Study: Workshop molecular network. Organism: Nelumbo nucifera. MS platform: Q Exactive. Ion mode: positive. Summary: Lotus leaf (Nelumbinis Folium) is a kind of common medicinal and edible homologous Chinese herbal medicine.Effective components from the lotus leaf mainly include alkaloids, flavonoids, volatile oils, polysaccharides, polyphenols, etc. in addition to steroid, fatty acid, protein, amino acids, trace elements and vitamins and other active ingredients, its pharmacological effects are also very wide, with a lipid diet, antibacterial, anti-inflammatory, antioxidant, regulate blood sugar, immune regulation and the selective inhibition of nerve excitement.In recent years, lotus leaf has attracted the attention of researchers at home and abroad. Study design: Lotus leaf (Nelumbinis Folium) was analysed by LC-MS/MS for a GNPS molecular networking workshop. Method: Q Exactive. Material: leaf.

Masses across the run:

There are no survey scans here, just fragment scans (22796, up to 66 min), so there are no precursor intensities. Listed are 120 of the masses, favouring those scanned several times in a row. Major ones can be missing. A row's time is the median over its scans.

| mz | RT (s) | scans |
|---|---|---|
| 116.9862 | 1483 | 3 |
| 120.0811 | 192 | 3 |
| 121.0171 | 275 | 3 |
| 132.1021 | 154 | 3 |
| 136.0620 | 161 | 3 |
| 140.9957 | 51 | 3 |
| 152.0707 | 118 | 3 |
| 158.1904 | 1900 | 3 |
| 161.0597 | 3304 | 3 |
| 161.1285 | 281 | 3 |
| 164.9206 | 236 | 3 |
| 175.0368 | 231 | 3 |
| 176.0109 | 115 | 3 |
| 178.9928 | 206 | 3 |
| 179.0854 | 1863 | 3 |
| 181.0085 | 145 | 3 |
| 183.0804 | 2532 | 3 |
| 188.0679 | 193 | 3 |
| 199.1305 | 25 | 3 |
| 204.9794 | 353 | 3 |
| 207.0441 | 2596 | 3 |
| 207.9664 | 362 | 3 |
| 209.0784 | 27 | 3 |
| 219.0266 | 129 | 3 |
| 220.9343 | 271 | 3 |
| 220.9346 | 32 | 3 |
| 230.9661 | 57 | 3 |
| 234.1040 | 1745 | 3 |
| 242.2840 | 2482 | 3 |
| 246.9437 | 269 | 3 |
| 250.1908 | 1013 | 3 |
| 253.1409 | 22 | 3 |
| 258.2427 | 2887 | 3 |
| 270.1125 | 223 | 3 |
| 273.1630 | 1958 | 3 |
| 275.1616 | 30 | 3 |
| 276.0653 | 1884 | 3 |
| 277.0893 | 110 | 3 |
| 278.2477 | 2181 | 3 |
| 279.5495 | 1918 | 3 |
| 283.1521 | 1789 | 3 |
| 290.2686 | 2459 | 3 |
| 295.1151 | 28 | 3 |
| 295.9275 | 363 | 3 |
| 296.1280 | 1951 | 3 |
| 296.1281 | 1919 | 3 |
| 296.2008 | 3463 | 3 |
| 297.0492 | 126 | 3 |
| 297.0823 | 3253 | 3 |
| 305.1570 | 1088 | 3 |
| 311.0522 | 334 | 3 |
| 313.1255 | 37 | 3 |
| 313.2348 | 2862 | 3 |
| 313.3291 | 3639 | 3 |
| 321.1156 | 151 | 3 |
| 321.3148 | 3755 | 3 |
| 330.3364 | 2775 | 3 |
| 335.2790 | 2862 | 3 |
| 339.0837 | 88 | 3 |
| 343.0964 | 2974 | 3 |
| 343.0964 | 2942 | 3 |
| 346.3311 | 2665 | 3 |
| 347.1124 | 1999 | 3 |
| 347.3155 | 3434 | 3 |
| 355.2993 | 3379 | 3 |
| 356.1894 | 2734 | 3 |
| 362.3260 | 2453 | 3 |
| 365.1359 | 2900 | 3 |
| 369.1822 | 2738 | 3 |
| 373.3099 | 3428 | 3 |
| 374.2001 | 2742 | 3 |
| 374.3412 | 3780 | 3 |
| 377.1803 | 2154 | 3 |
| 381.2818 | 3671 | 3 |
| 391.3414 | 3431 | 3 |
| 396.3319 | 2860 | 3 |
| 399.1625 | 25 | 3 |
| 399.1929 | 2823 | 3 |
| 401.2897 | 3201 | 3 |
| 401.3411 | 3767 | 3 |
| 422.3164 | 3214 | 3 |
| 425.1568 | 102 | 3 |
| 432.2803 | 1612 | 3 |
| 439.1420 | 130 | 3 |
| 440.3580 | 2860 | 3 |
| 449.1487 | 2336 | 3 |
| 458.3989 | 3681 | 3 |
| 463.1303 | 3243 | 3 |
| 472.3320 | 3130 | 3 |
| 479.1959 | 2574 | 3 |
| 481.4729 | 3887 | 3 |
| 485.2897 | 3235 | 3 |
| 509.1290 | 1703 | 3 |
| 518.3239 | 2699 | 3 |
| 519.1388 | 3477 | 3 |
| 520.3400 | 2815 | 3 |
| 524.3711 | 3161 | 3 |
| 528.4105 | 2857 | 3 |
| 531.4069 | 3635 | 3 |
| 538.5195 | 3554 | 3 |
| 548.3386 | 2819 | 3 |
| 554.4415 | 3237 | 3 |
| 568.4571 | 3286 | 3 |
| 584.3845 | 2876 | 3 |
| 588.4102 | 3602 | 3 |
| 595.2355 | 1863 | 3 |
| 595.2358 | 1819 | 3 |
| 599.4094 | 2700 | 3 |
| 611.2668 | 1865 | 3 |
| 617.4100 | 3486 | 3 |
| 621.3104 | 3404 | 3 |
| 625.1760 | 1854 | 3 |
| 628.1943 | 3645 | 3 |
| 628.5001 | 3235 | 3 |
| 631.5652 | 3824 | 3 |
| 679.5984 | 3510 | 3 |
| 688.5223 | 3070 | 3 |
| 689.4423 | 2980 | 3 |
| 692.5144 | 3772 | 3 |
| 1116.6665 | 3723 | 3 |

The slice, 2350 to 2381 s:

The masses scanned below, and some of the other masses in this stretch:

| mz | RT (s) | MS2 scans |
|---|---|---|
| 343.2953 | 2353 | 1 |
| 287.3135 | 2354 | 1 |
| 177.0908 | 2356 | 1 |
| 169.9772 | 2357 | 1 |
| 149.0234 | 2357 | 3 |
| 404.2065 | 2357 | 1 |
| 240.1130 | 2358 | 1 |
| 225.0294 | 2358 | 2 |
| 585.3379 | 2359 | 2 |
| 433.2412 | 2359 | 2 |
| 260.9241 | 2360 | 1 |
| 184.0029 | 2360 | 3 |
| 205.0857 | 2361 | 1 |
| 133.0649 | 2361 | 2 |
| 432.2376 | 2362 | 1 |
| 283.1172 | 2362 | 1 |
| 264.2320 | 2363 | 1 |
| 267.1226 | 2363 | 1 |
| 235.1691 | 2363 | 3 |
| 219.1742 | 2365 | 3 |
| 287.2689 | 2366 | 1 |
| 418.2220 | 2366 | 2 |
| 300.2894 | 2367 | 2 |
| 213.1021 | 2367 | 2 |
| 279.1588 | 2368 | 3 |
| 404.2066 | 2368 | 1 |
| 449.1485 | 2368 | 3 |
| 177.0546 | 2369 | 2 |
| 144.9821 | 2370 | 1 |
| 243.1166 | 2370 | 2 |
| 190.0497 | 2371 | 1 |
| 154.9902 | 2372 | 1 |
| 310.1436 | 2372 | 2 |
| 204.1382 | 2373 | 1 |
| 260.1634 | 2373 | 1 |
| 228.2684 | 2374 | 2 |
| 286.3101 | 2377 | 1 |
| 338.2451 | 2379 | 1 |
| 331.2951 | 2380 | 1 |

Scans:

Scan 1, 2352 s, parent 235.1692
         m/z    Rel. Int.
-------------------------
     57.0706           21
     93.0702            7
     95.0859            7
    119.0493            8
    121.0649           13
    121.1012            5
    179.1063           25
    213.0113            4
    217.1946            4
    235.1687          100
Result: Likely formula C15H22O2 ([M+H]+, ion C15H23O2+).
Possible structures for C15H22O2 [M+H]+ (probability): 3,5-Ditert-butyl-4-hydroxybenzaldehyde, CC(C)(C)c1cc(C=O)cc(C(C)(C)C)c1O 0.22; 3,5-Di-tert-butylsalicylaldehyde, CC(C)(C)c1cc(C=O)c(O)c(C(C)(C)C)c1 0.06; something else 0.72

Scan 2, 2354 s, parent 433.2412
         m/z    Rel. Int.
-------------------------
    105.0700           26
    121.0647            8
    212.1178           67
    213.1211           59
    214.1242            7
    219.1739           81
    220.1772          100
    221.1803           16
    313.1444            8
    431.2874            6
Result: Low-mass fragments fit 121.0647 C8H9O+, 105.0700 C8H9+. No formula scored well. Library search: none.

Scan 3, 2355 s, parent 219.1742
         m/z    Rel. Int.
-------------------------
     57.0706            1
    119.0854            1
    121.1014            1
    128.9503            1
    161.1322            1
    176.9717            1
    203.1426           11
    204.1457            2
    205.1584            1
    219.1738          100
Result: The ion is C15H23O+. May be an in-source fragment.

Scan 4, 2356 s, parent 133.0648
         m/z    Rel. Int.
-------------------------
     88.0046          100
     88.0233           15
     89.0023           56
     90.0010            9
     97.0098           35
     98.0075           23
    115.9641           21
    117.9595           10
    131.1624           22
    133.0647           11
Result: Tentative composition C9H9O+. The call may need more than this one scan. Some main peaks are unassigned, so the spectrum may be mixed.

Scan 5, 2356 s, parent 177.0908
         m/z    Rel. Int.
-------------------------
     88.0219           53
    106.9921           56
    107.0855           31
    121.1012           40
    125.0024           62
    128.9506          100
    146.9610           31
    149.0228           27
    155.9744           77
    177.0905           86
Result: Tentative composition C11H13O2+. Some main peaks are unassigned, so the spectrum may be mixed.

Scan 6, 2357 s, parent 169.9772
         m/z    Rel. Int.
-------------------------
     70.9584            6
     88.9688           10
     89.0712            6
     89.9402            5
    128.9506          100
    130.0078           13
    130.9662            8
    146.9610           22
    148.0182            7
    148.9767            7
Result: Reads as inorganic or metal-containing ion.

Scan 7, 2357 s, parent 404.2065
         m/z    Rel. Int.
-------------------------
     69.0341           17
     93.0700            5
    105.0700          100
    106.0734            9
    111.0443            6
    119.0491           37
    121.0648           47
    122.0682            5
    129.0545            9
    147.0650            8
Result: Likely formula C22H26O6 ([M+NH4]+, ion C22H30NO6+).
Possible structures for C22H26O6 [M+NH4]+ (probability): Cc1ccc(C2OC3COC(c4ccc(C)cc4)OC3C(C(O)CO)O2)cc1 0.47; Cc1ccc(C2OCC(C(O)C(O)C3COC(c4ccc(C)cc4)O3)O2)cc1 0.09; Cc1ccccc1C1OC2COC(c3ccccc3C)OC2C(C(O)CO)O1 0.04; Cc1ccc(C2OCC(C3OC(c4ccc(C)cc4)OC3C(O)CO)O2)cc1 0.03; something else 0.37

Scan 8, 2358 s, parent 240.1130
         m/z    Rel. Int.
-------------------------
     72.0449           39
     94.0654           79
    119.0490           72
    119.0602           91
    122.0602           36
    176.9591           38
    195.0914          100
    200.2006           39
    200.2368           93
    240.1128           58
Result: Likely formula C14H13N3O ([M+H]+, ion C14H14N3O+).

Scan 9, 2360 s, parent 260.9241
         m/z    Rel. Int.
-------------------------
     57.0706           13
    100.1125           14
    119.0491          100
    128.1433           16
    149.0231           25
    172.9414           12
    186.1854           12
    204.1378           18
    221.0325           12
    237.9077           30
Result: No formula scored well. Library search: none.

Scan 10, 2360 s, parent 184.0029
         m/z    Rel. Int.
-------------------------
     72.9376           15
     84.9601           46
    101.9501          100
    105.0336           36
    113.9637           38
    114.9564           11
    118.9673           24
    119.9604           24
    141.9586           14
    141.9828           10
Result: Reads as inorganic or metal-containing ion.

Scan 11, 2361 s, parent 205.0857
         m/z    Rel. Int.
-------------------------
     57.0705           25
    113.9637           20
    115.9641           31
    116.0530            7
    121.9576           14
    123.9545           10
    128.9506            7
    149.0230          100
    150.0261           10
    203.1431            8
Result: The ion is C12H13O3+.
Possible structures (probability): Monobutyl phthalate, CCCCOC(=O)c1ccccc1C(=O)O as [M+H-H2O]+ 0.25; c1ccc2c(c1)C1OC1COCC1OC21 as [M+H]+ 0.10; something else 0.65

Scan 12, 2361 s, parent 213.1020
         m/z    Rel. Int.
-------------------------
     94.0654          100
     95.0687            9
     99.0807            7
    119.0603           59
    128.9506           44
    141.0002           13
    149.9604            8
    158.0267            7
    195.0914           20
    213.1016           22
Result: Neutral losses: H2O to 195.0914. [M+H]+ of C13H12N2O, probably 1,3-Diphenylurea, O=C(Nc1ccccc1)Nc1ccccc1. Class: Benzene and substituted derivatives.
Possible structures for C13H12N2O [M+H]+ (probability): 1,3-Diphenylurea, O=C(Nc1ccccc1)Nc1ccccc1 0.73; something else 0.27

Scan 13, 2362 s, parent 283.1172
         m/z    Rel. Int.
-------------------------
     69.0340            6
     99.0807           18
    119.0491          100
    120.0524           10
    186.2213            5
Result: Low-mass fragments fit 99.0807 C6H11O+, 69.0340 C4H5O+. Tentative formulas, best first: C14H19O6+ 0.74. Top candidate: [M+H]+ of C14H18O6. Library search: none.

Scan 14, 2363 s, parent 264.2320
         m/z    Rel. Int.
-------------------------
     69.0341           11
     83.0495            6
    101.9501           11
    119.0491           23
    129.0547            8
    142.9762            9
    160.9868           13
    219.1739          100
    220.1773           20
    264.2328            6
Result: The ion is C17H30NO+.

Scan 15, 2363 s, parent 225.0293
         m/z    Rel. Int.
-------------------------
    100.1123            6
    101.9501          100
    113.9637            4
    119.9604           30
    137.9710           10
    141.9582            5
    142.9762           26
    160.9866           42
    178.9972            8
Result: Reads as inorganic or metal-containing ion.

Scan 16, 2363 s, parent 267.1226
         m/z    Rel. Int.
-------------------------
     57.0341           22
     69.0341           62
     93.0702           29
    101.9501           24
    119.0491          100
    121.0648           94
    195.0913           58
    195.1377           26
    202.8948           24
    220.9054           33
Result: Neutral losses: C6H10O4 to 121.0648. Likely formula C14H18O5 ([M+H]+, ion C14H19O5+).

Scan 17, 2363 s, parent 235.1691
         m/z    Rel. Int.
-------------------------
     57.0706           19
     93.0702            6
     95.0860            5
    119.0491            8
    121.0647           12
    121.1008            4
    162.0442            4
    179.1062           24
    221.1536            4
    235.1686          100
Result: The ion is C15H23O2+.

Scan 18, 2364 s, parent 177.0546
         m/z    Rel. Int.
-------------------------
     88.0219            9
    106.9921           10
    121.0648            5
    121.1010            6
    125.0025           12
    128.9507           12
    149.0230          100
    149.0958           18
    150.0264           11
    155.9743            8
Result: Neutral losses: C2H4 to 149.0230. Tentatively Monoethyl phthalate, CCOC(=O)c1ccccc1C(=O)O or a related isomer (C10H10O4, [M+H-H2O]+).
Possible structures for C10H10O4 [M+H-H2O]+ (probability): Monoethyl phthalate, CCOC(=O)c1ccccc1C(=O)O 0.20; something else 0.80

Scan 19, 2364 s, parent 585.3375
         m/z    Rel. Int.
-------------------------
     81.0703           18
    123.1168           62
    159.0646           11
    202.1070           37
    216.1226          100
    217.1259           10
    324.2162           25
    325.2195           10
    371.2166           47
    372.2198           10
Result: Tentative composition C29H49N2O10+.

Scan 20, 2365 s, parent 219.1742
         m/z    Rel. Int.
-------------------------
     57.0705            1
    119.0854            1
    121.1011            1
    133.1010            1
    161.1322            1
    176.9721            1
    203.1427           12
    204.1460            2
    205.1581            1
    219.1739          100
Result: The ion is C15H23O+. May be an in-source fragment.

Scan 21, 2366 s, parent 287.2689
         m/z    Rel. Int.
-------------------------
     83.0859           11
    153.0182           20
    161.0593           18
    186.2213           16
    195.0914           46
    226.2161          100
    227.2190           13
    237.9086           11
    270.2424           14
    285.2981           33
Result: Neutral losses: NH3 to 270.2424. Tentative composition C16H35N2O2+.
Possible structures for C16H34N2O2 [M+H]+ (probability): N-[2-(2-hydroxyethylamino)ethyl]dodecanamide, CCCCCCCCCCCC(=O)NCCNCCO 0.18; N-[2-(2-aminoethoxy)ethyl]dodecanamide, CCCCCCCCCCCC(=O)NCCOCCN 0.07; something else 0.75

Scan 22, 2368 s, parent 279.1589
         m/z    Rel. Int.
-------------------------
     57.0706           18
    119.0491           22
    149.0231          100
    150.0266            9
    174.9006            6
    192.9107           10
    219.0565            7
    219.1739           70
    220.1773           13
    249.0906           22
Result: Likely formula C16H22O4 ([M+H]+, ion C16H23O4+).
Possible structures for C16H22O4 [M+H]+ (probability): Dibutyl phthalate, CCCCOC(=O)c1ccccc1C(=O)OCCCC 0.18; Diisobutyl phthalate, CC(C)COC(=O)c1ccccc1C(=O)OCC(C)C 0.06; MEHP, CCCCC(CC)COC(=O)c1ccccc1C(=O)O 0.03; something else 0.73

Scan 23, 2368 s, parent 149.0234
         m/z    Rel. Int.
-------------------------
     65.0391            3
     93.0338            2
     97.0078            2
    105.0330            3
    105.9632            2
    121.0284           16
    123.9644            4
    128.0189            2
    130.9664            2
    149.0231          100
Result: The ion is C8H5O3+. May be an in-source fragment.

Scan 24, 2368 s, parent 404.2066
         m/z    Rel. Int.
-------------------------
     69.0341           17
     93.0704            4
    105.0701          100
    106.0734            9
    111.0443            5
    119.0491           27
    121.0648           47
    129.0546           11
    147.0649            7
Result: The ion is C22H30NO6+.

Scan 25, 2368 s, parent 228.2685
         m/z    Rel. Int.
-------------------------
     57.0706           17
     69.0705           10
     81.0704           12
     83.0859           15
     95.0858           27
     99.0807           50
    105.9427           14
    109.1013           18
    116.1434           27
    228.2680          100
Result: The ion is C15H34N+.

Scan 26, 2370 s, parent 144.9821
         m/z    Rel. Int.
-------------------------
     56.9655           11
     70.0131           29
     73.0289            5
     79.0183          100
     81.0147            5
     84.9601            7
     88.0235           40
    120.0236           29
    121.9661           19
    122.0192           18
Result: No formula scored well. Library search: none.

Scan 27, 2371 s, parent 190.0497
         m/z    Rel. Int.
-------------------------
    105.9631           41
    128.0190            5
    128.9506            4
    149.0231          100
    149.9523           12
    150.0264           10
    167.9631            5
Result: Tentative composition C10H8NO3+.

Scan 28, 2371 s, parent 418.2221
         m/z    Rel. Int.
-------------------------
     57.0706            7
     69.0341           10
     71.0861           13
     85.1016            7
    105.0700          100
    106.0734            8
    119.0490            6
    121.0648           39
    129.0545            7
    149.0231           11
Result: Tentative composition C23H32NO6+.

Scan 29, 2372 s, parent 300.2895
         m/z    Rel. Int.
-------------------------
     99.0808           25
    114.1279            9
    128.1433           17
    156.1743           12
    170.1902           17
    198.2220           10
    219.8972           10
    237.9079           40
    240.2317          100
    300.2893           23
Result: Tentative composition C18H38NO2+.

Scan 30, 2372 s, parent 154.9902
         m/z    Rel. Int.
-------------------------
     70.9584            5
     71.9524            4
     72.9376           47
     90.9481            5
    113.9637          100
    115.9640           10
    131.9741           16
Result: Reads as inorganic or metal-containing ion.

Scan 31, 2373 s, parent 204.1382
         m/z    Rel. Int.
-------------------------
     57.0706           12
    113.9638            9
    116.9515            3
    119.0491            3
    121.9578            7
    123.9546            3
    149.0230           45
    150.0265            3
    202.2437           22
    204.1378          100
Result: Tentative composition C13H18NO+.

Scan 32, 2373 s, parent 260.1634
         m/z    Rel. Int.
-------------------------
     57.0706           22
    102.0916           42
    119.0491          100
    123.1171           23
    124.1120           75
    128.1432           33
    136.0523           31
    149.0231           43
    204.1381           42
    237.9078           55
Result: Low-mass fragments fit 128.1432 C8H18N+, 124.1120 C8H14N+, 123.1171 C9H15+, 102.0916 C5H12NO+. No formula scored well. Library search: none.

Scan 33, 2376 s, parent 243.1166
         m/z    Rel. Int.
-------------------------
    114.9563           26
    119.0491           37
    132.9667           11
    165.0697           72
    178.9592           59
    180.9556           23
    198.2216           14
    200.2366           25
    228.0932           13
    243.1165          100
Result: Neutral losses: C6H6 to 165.0697. Tentative composition C19H15+. The call may need more than this one scan. Some main peaks are unassigned, so the spectrum may be mixed.

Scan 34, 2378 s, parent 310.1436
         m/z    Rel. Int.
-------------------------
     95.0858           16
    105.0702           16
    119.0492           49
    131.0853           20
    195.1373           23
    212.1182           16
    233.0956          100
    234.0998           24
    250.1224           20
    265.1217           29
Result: Neutral losses: CH3NO to 265.1217, C2H4O2 to 250.1224. Tentative composition C19H20NO3+.

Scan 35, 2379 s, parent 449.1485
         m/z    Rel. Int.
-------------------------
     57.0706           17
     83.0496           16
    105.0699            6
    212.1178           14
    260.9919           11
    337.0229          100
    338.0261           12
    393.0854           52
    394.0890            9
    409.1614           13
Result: Neutral losses: C4H8 to 393.0854. Tentative composition C19H31O8P2+.

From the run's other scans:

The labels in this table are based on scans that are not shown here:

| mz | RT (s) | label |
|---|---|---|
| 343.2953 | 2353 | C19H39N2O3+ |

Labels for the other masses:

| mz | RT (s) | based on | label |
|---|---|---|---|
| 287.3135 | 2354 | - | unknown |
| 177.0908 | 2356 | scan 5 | tentatively C11H13O2+ (the spectrum may be mixed) |
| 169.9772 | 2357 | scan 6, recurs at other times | probably an inorganic or metal-containing ion (perhaps background, or a peak's tail) |
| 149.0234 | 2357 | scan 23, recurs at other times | C8H5O3+ (perhaps background, or a peak's tail) |
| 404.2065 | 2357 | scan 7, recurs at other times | probably C22H26O6 [M+NH4]+ (perhaps background, or a peak's tail) |
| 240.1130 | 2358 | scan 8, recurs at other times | probably C14H13N3O [M+H]+ (perhaps background, or a peak's tail) |
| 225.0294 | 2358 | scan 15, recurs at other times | probably an inorganic or metal-containing ion (perhaps background, or a peak's tail) |
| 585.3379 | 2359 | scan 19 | tentatively C29H49N2O10+ |
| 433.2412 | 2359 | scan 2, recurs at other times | unknown (perhaps background, or a peak's tail) |
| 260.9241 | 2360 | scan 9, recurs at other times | unknown (perhaps background, or a peak's tail) |
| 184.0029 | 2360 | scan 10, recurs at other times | probably an inorganic or metal-containing ion (perhaps background, or a peak's tail) |
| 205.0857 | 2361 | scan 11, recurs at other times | C12H13O3+ (perhaps background, or a peak's tail) |
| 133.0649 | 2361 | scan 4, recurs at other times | tentatively C9H9O+ (the spectrum may be mixed) (perhaps background, or a peak's tail) |
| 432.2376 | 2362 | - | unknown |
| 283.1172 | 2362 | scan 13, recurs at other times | unknown (perhaps background, or a peak's tail) |
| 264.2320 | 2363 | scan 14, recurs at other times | C17H30NO+ (perhaps background, or a peak's tail) |
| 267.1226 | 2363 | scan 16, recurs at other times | probably C14H18O5 [M+H]+ (perhaps background, or a peak's tail) |
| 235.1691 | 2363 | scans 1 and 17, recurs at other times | probably C15H22O2 [M+H]+ (perhaps background, or a peak's tail) |
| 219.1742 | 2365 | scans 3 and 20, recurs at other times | C15H23O+ (perhaps background, or a peak's tail) |
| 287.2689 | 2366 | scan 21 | tentatively C16H35N2O2+ |
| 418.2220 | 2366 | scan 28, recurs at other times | tentatively C23H32NO6+ (perhaps background, or a peak's tail) |
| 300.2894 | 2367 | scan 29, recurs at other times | tentatively C18H38NO2+ (perhaps background, or a peak's tail) |
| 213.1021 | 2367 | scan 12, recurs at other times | likely 1,3-Diphenylurea, C13H12N2O [M+H]+, usually a lab contaminant (perhaps background, or a peak's tail) |
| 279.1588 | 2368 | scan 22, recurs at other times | probably C16H22O4 [M+H]+ (perhaps background, or a peak's tail) |
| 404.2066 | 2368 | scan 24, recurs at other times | C22H30NO6+ (perhaps background, or a peak's tail) |
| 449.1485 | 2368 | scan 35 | tentatively C19H31O8P2+ |
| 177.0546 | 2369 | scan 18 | tentatively Monoethyl phthalate or an isomer, C10H10O4 [M+H-H2O]+, usually a lab contaminant |
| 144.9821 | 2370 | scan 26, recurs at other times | unknown (perhaps background, or a peak's tail) |
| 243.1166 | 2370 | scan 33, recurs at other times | tentatively C19H15+ (the spectrum may be mixed) (perhaps background, or a peak's tail) |
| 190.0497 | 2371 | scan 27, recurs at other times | tentatively C10H8NO3+ (perhaps background, or a peak's tail) |
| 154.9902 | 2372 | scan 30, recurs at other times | probably an inorganic or metal-containing ion (perhaps background, or a peak's tail) |
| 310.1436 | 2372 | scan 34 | tentatively C19H20NO3+ |
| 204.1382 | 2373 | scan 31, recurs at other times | tentatively C13H18NO+ (perhaps background, or a peak's tail) |
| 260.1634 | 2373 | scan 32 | unknown |
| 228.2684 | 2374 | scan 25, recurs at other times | probably C15H34N+ (perhaps background, or a peak's tail) |
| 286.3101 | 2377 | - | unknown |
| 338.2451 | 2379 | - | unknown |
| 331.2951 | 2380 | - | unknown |